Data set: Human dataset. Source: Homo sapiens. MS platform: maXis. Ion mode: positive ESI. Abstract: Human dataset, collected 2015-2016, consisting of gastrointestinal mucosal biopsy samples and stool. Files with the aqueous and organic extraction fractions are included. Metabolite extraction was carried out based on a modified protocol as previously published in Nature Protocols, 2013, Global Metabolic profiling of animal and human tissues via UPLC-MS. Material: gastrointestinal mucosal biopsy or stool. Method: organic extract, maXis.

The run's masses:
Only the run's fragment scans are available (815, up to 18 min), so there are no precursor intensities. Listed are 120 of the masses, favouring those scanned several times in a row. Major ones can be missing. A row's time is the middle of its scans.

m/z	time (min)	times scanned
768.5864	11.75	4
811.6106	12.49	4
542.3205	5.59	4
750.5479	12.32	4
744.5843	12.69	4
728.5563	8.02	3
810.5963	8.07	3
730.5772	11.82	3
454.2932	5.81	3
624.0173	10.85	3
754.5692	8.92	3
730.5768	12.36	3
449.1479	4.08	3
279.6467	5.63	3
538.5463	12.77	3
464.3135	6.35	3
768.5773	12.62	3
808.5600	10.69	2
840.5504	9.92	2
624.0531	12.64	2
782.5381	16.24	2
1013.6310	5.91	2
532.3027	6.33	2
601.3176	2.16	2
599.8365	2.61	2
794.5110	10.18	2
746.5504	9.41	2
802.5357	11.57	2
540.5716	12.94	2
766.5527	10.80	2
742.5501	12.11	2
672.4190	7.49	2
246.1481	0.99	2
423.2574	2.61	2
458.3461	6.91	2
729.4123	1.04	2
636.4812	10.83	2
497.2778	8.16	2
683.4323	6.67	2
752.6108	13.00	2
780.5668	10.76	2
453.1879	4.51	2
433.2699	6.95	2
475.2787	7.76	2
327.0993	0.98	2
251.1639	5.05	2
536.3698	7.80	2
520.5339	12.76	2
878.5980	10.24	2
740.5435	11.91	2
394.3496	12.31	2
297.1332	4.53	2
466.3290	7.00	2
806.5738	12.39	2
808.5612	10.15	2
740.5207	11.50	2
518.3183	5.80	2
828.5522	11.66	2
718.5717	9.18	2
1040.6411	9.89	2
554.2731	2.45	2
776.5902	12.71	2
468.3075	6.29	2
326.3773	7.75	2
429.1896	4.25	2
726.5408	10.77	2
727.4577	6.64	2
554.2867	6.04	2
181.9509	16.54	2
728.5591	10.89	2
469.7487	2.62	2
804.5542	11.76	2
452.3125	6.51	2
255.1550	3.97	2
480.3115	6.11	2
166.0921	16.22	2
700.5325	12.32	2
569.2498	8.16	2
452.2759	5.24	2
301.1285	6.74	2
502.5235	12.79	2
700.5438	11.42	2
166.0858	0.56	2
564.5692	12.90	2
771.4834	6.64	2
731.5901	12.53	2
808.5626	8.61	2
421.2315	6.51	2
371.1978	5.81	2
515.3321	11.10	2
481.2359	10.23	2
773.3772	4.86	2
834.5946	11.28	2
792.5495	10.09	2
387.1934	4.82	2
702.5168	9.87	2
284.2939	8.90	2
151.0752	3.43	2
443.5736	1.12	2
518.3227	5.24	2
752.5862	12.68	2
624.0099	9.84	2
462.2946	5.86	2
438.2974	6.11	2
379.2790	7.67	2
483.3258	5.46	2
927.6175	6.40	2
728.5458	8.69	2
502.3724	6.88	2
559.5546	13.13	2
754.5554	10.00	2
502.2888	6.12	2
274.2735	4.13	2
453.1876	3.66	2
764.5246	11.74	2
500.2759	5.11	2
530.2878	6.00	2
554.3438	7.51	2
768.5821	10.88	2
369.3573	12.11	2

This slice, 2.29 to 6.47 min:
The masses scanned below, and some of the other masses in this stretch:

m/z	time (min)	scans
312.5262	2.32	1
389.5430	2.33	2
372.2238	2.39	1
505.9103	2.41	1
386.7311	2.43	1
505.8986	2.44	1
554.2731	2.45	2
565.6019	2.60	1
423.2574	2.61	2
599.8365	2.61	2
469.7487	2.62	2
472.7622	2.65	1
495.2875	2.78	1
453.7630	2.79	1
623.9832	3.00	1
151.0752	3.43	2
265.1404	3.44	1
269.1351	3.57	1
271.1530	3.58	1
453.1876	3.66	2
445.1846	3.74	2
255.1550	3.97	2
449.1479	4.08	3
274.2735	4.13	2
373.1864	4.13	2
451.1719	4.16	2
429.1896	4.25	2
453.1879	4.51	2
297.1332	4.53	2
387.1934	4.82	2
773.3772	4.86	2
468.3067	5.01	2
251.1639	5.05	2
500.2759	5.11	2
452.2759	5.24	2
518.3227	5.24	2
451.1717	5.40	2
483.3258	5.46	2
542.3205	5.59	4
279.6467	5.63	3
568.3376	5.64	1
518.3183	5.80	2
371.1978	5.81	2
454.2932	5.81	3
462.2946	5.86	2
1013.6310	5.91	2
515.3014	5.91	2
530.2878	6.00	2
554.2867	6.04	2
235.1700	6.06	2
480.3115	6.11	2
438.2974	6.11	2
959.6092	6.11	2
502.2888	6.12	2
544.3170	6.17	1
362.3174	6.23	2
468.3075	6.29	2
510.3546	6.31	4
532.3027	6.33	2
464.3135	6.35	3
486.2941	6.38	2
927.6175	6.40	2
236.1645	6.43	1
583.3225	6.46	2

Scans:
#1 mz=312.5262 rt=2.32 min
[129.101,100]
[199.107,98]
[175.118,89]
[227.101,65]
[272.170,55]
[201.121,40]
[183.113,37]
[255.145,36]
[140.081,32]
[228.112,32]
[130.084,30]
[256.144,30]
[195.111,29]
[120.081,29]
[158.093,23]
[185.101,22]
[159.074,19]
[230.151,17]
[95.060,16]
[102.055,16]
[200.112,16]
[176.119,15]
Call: Small ions: 102.055 C4H8NO2+.

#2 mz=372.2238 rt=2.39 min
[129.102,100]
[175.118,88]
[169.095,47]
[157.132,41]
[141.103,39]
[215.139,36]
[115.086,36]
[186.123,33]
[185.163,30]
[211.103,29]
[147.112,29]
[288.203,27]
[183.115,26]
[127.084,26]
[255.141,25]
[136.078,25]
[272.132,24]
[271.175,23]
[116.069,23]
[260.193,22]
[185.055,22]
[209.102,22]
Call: Small ions: 116.069 C5H10NO2+, 115.086 C5H11N2O+.

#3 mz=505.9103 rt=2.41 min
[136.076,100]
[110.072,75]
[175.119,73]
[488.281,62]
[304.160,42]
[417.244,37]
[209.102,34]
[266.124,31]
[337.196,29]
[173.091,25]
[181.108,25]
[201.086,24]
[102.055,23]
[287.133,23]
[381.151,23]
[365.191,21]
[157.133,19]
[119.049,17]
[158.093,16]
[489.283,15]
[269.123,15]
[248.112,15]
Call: Small ions: 102.055 C4H8NO2+.

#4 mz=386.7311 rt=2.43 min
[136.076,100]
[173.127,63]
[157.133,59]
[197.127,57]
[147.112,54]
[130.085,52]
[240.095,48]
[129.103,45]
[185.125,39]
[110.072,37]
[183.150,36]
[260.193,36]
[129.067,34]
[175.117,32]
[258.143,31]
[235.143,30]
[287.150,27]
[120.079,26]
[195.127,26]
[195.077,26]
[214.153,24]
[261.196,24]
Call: Small ions: 147.112 C6H15N2O2+.

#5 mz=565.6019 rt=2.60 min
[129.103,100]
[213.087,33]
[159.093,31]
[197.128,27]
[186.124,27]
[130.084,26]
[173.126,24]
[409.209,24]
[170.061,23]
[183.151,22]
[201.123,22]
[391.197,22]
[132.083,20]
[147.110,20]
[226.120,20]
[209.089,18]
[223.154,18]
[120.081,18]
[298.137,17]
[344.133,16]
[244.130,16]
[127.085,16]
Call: Small ions: 120.081 C8H10N+.

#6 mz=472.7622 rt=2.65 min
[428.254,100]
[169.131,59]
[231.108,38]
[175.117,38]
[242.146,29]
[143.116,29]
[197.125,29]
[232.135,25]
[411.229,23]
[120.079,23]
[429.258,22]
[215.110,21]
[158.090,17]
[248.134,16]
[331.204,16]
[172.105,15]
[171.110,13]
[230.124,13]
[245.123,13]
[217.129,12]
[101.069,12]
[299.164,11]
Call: Small ions: 101.069 C4H9N2O+.

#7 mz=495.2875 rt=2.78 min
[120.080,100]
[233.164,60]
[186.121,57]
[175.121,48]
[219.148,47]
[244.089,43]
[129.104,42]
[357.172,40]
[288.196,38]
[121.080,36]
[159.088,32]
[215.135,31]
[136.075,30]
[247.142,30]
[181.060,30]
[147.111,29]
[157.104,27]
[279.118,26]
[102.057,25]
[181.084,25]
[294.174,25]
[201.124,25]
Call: Small ions: 147.111 C6H15N2O2+.

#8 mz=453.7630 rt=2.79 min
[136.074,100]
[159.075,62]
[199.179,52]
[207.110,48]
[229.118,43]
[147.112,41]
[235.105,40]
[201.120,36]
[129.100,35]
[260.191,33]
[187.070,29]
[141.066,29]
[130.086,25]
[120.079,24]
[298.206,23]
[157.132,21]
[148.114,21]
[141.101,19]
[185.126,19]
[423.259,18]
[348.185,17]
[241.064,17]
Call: Small ions: 147.112 C6H15N2O2+.

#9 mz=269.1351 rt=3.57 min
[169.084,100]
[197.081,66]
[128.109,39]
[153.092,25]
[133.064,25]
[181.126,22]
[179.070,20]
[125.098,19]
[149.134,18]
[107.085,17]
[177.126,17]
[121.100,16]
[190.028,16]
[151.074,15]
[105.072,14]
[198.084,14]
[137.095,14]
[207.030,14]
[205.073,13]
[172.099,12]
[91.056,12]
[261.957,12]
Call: Mass differences fit C5H8O4 to 137.095, C6H10O5 to 107.085. Small ions: 149.134 C11H17+, 128.109 C7H14NO+, 125.098 C8H13O+.

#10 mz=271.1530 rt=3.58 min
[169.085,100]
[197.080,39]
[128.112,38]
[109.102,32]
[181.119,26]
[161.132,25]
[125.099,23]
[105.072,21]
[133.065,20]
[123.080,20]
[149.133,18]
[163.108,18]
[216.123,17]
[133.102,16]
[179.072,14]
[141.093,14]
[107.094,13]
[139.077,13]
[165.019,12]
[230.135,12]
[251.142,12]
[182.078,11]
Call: Best ion formula, uncertain: C14H23O5+.
Chance of each structure for C14H22O5 [M+H]+:
- diethyl 5-oxocyclooctane-1,1-dicarboxylate, CCOC(=O)C1(C(=O)OCC)CCCC(=O)CCC1: 0.14
- none of these: 0.86
Annotated peaks:
- 197.080 C10H13O4+ (C4H10O lost)
- 169.085 C9H13O3+
- 161.132 C12H17+
- 149.133 C11H17+
- 133.102 C10H13+
- 133.065 C9H9O+
- 123.080 C8H11O+
- 109.102 C8H13+
- 105.072 C8H9+

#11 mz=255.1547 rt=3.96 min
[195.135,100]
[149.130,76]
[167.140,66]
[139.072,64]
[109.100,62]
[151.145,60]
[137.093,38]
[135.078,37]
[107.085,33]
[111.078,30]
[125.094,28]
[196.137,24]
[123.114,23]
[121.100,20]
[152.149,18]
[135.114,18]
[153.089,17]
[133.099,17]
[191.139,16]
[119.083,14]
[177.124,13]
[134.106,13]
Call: Best ion formula, uncertain: C12H24NaO4+. This scan alone may not settle the call.
Annotated peaks:
- 195.135 C10H20NaO2+ (C2H4O2 lost)
- 191.139 C11H20NaO+ (CH2O2 + H2O lost)
- 177.124 C10H18NaO+ (C2H6O3 lost)
- 167.140 C9H20NaO+ (C3H4O3 lost)
- 153.089 C7H14NaO2+
- 139.072 C6H12NaO2+
- 137.093 C7H14NaO+
- 135.078 C7H12NaO+
- 125.094 C6H14NaO+
- 111.078 C5H12NaO+

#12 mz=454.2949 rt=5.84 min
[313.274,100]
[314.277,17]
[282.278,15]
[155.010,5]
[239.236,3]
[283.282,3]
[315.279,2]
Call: Lipid: LPE 16:0 (C21H44NO7P, [M+H]+).
Annotated peaks:
- 313.274 C19H37O3+
- 282.278 C18H36NO+
- 155.010 C3H8O5P+

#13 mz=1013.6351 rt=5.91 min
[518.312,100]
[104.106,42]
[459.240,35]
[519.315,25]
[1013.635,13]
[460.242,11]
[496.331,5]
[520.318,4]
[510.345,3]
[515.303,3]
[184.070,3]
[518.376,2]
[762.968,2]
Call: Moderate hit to Ser-CA, CC(CCC(=O)NC(CO)C(=O)O)C1CCC2C3C(O)CC4CC(O)CCC4(C)C3CC(O)C12C; C27H45NO7 as [2M+Na]+. The formula is firmer than the structure. The spectrum does not separate it from Ser-aMCA (CC(CCC(=O)NC(CO)C(=O)O)C1CCC2C3C(O)C(O)C4CC(O)CCC4(C)C3CCC12C). (Lipids and lipid-like molecules / Steroids and steroid derivatives)

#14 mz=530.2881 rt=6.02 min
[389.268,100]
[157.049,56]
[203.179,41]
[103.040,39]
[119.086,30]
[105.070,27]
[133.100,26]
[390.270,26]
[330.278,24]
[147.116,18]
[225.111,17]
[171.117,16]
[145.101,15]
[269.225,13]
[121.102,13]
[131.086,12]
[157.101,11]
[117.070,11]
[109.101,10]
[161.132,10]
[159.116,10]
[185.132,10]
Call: Ion C26H45NO8P+, likely [M+H]+ of C26H44NO8P; structure open. Likely class: Glycerophospholipids.
Chance of each structure for C26H44NO8P [M+H]+:
- CCCCCC=CCC=CCC=CCC=CCCCC(=O)OCC(COP(=O)(O)OCCN)OC=O (in silico): 0.07
- CCCCCC=CCC=CCC=CCC=CCCCC(=O)OC(COC=O)COP(=O)(O)OCCN (in silico): 0.06
- none of these: 0.87
Annotated peaks:
- 389.268 C24H37O4+
- 330.278 C22H36NO+
- 269.225 C20H29+
- 225.111 C12H17O4+
- 203.179 C15H23+
- 185.132 C14H17+
- 171.117 C13H15+
- 161.132 C12H17+
- 159.116 C12H15+
- 157.101 C12H13+
- 157.049 C7H9O4+
- 147.116 C11H15+
- 145.101 C11H13+
- 133.100 C10H13+
- 131.086 C10H11+
- 121.102 C9H13+
- 119.086 C9H11+
- 117.070 C9H9+
- 109.101 C8H13+
- 105.070 C8H9+
- 103.040 C4H7O3+

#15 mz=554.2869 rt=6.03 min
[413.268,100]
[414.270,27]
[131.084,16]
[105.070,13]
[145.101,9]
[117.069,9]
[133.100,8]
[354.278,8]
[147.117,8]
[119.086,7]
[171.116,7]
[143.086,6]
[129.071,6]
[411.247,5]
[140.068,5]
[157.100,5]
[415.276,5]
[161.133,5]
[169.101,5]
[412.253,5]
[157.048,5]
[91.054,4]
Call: Ion C28H45NO8P+; neutral C28H44NO8P, RDBE 8; structure open.
Annotated peaks:
- 413.268 C26H37O4+
- 171.116 C13H15+
- 169.101 C13H13+
- 161.133 C12H17+
- 157.100 C12H13+
- 157.048 C7H9O4+
- 147.117 C11H15+
- 145.101 C11H13+
- 143.086 C11H11+
- 133.100 C10H13+
- 131.084 C10H11+
- 129.071 C10H9+
- 119.086 C9H11+
- 117.069 C9H9+
- 105.070 C8H9+
- 91.054 C7H7+

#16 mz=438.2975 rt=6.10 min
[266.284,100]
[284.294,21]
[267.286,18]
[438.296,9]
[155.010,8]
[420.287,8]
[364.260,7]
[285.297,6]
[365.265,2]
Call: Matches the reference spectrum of LPE O-16:1: C21H44NO6P, ion [M+H]+. (ether lysophosphatidylethanolamine).
Annotated peaks:
- 438.296 precursor
- 420.287 C21H43NO5P+ (H2O lost)
- 364.260 C18H39NO4P+ (C3H6O2 lost)
- 284.294 C18H38NO+
- 266.284 C18H36N+
- 155.010 C3H8O5P+

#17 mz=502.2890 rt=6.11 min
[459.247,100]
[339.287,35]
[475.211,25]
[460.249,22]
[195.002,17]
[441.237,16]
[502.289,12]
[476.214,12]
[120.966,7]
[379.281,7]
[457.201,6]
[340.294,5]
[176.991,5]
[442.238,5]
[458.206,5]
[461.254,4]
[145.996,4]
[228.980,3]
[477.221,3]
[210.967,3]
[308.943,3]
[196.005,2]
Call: Tentative: LPE 18:1 (C23H46NO7P, [M+Na]+). Class: lysophosphatidylethanolamine.
Annotated peaks:
- 502.289 precursor
- 459.247 C21H41NaO7P+ (C2H5N lost)
- 441.237 C21H39NaO6P+ (C2H7NO lost)
- 379.281 C21H40NaO4+
- 195.002 C3H9NaO6P+
- 176.991 C3H7NaO5P+
- 145.996 C2H6NNaO3P+

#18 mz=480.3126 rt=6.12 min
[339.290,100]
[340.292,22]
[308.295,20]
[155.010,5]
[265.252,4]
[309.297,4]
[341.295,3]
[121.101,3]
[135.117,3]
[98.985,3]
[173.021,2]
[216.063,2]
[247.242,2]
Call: Lipid LPE 18:1 (C23H46NO7P, [M+H]+), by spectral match. The chain is known only by its carbons and double bonds. Class: lysophosphatidylethanolamine.
Annotated peaks:
- 339.290 C21H39O3+
- 308.295 C20H38NO+
- 265.252 C18H33O+
- 247.242 C18H31+
- 173.021 C3H10O6P+
- 155.010 C3H8O5P+
- 135.117 C10H15+
- 121.101 C9H13+
- 98.985 H4O4P+

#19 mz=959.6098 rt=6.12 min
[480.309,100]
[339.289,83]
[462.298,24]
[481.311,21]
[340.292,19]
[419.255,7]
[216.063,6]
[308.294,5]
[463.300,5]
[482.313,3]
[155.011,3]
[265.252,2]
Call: Appears at about the same time as scan 18, and the two masses fit one molecule, C23H46NO7P, as [M+H]+ there and [2M+H]+ here. The ion is then C46H93N2O14P2+.
Annotated peaks:
- 308.294 C20H38NO+
- 216.063 C5H15NO6P+

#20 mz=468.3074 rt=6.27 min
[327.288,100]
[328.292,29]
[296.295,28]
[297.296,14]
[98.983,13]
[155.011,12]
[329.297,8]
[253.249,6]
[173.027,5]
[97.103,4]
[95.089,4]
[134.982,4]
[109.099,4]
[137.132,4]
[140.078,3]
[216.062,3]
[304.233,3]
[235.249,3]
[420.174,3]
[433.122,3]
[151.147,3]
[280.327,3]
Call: Fragments are those of a lysophosphatidylethanolamine. Mass fits LPE 17:0, C22H46NO7P, as [M+H]+.
Annotated peaks:
- 327.288 C20H39O3+
- 296.295 C19H38NO+
- 137.132 C10H17+
- 98.983 H4O4P+

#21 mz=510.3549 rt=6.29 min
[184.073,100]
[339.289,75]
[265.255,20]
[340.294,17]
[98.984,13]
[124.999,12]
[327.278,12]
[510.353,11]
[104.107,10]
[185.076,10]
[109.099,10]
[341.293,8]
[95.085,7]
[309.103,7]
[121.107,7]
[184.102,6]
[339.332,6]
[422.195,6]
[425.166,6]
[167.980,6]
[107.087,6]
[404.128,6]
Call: Fragments are those of a lysophosphatidylcholine. Mass fits LPC 17:0, C25H52NO7P, as [M+H]+.
Annotated peaks:
- 510.353 precursor
- 339.289 C21H39O3+
- 265.255 C18H33O+
- 184.073 C5H15NO4P+
- 124.999 C2H6O4P+
- 107.087 C8H11+
- 104.107 C5H14NO+
- 98.984 H4O4P+
- 95.085 C7H11+

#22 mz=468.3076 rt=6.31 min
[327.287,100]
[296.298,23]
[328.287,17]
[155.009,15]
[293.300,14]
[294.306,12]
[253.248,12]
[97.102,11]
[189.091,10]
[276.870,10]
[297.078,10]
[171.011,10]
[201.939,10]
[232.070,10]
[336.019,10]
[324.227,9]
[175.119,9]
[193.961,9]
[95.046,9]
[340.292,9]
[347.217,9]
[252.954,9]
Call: Level 3: LPE 17:0 | C22H46NO7P | [M+H]+.
Annotated peaks:
- 327.287 C20H39O3+
- 324.227 C15H35NO4P+
- 296.298 C19H38NO+
- 189.091 C12H13O2+
- 155.009 C3H8O5P+
- 97.102 C7H13+

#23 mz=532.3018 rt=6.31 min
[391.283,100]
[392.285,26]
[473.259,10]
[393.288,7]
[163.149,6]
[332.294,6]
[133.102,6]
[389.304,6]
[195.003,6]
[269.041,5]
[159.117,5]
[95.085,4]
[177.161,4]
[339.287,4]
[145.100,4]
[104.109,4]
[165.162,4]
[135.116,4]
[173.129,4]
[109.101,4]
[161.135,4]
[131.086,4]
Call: Composition C26H47NO8P+; not identified further. Likely class: Glycerophospholipids.
Annotated peaks:
- 391.283 C24H39O4+
- 389.304 C25H41O3+
- 332.294 C22H38NO+
- 163.149 C12H19+
- 159.117 C12H15+
- 133.102 C10H13+

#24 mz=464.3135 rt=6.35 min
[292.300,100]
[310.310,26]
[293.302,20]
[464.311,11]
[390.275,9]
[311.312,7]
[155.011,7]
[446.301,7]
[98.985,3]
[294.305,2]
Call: C23H46NO6P, seen as [M+H]+: LPE O-18:2. Belongs to ether lysophosphatidylethanolamine.
Annotated peaks:
- 464.311 precursor
- 446.301 C23H45NO5P+ (H2O lost)
- 390.275 C20H41NO4P+ (C3H6O2 lost)
- 310.310 C20H40NO+
- 292.300 C20H38N+
- 155.011 C3H8O5P+

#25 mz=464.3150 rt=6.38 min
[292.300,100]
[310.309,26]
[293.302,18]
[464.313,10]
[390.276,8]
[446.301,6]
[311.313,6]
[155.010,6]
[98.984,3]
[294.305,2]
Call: C23H46NO6P, seen as [M+H]+: LPE O-18:2. (ether lysophosphatidylethanolamine).
Annotated peaks:
- 464.313 precursor
- 446.301 C23H45NO5P+ (H2O lost)
- 390.276 C20H41NO4P+ (C3H6O2 lost)
- 310.309 C20H40NO+
- 292.300 C20H38N+
- 155.010 C3H8O5P+

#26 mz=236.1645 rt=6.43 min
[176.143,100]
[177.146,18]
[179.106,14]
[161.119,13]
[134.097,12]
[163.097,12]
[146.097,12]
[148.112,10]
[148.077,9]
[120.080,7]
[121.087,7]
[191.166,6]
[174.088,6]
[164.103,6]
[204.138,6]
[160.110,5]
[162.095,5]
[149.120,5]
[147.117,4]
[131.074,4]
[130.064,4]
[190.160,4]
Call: Ion C14H22NO2+, likely [M+H]+ of C14H21NO2; structure open.
Annotated peaks:
- 204.138 C13H18NO+ (CH4O lost)
- 190.160 C13H20N+ (CH2O2 lost)
- 179.106 C11H15O2+ (C3H7N lost)
- 176.143 C12H18N+ (C2H4O2 lost)
- 148.112 C10H14N+ (C4H8O2 lost)
- 148.077 C9H10NO+ (C5H12O lost)
- 147.117 C11H15+ (C3H7NO2 lost)
- 146.097 C10H12N+ (C4H10O2 lost)
- 134.097 C9H12N+
- 120.080 C8H10N+

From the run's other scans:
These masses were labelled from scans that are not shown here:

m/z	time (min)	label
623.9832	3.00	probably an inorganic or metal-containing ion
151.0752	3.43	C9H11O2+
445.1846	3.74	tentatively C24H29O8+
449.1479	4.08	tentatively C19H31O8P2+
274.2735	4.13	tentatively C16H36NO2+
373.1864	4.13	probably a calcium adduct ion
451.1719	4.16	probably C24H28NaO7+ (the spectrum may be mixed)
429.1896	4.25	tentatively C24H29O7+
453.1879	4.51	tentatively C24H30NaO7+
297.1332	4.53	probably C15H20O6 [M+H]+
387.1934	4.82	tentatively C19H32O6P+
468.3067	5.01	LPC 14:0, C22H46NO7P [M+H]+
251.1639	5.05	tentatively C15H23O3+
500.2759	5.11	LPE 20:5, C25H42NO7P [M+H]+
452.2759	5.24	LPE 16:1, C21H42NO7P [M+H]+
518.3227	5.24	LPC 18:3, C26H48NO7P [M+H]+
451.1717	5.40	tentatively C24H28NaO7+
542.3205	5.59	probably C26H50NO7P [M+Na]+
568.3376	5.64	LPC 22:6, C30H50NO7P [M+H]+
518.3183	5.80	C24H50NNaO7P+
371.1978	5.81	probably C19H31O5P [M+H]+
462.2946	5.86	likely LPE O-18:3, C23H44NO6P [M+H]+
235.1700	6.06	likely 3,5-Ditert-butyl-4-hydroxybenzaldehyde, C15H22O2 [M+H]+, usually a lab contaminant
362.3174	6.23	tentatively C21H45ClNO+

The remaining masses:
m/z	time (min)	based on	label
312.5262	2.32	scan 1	not assigned
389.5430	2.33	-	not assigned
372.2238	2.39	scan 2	not assigned
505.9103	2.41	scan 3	not assigned
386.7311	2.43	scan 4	not assigned
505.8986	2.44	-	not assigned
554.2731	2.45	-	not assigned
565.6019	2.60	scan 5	not assigned
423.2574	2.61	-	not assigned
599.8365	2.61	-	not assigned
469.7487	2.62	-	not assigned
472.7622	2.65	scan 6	not assigned
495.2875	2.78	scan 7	not assigned
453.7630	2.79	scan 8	not assigned
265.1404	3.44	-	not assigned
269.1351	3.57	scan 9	not assigned
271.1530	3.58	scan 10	tentatively C14H23O5+
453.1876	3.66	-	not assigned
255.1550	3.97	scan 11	tentatively C12H24NaO4+
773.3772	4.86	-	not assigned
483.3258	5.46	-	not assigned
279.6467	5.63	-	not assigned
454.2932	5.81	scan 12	LPE 16:0, C21H44NO7P [M+H]+
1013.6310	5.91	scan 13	tentatively Ser-CA or an isomer, C27H45NO7 [2M+Na]+
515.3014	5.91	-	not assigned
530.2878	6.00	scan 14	probably C26H44NO8P [M+H]+
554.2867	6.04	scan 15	C28H45NO8P+
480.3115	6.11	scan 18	putatively LPE 18:1, C23H46NO7P [M+H]+
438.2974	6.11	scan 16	putatively LPE O-16:1, C21H44NO6P [M+H]+
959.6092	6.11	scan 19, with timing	probably [2M+H]+ of the molecule that gives 480.3115 (putatively LPE 18:1)
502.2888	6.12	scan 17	tentatively LPE 18:1 or an isomer, C23H46NO7P [M+Na]+
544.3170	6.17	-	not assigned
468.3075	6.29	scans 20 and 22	LPE 17:0, C22H46NO7P [M+H]+
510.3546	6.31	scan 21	LPC 17:0, C25H52NO7P [M+H]+
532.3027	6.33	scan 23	C26H47NO8P+
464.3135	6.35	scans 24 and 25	putatively LPE O-18:2, C23H46NO6P [M+H]+
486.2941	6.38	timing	probably [M+Na]+ of the molecule that gives 464.3135 (putatively LPE O-18:2)
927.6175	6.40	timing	probably [2M+H]+ of the molecule that gives 464.3135 (putatively LPE O-18:2)
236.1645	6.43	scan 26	probably C14H21NO2 [M+H]+
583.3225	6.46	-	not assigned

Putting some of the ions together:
- At 6.11 min, 2 masses probably come from one molecule, putatively LPE 18:1 (C23H46NO7P): 480.3115 [M+H]+ and 959.6092 [2M+H]+.
- At 6.35 min, 3 masses probably come from one molecule, putatively LPE O-18:2 (C23H46NO6P): 464.3135 [M+H]+, 486.2941 [M+Na]+ and 927.6175 [2M+H]+.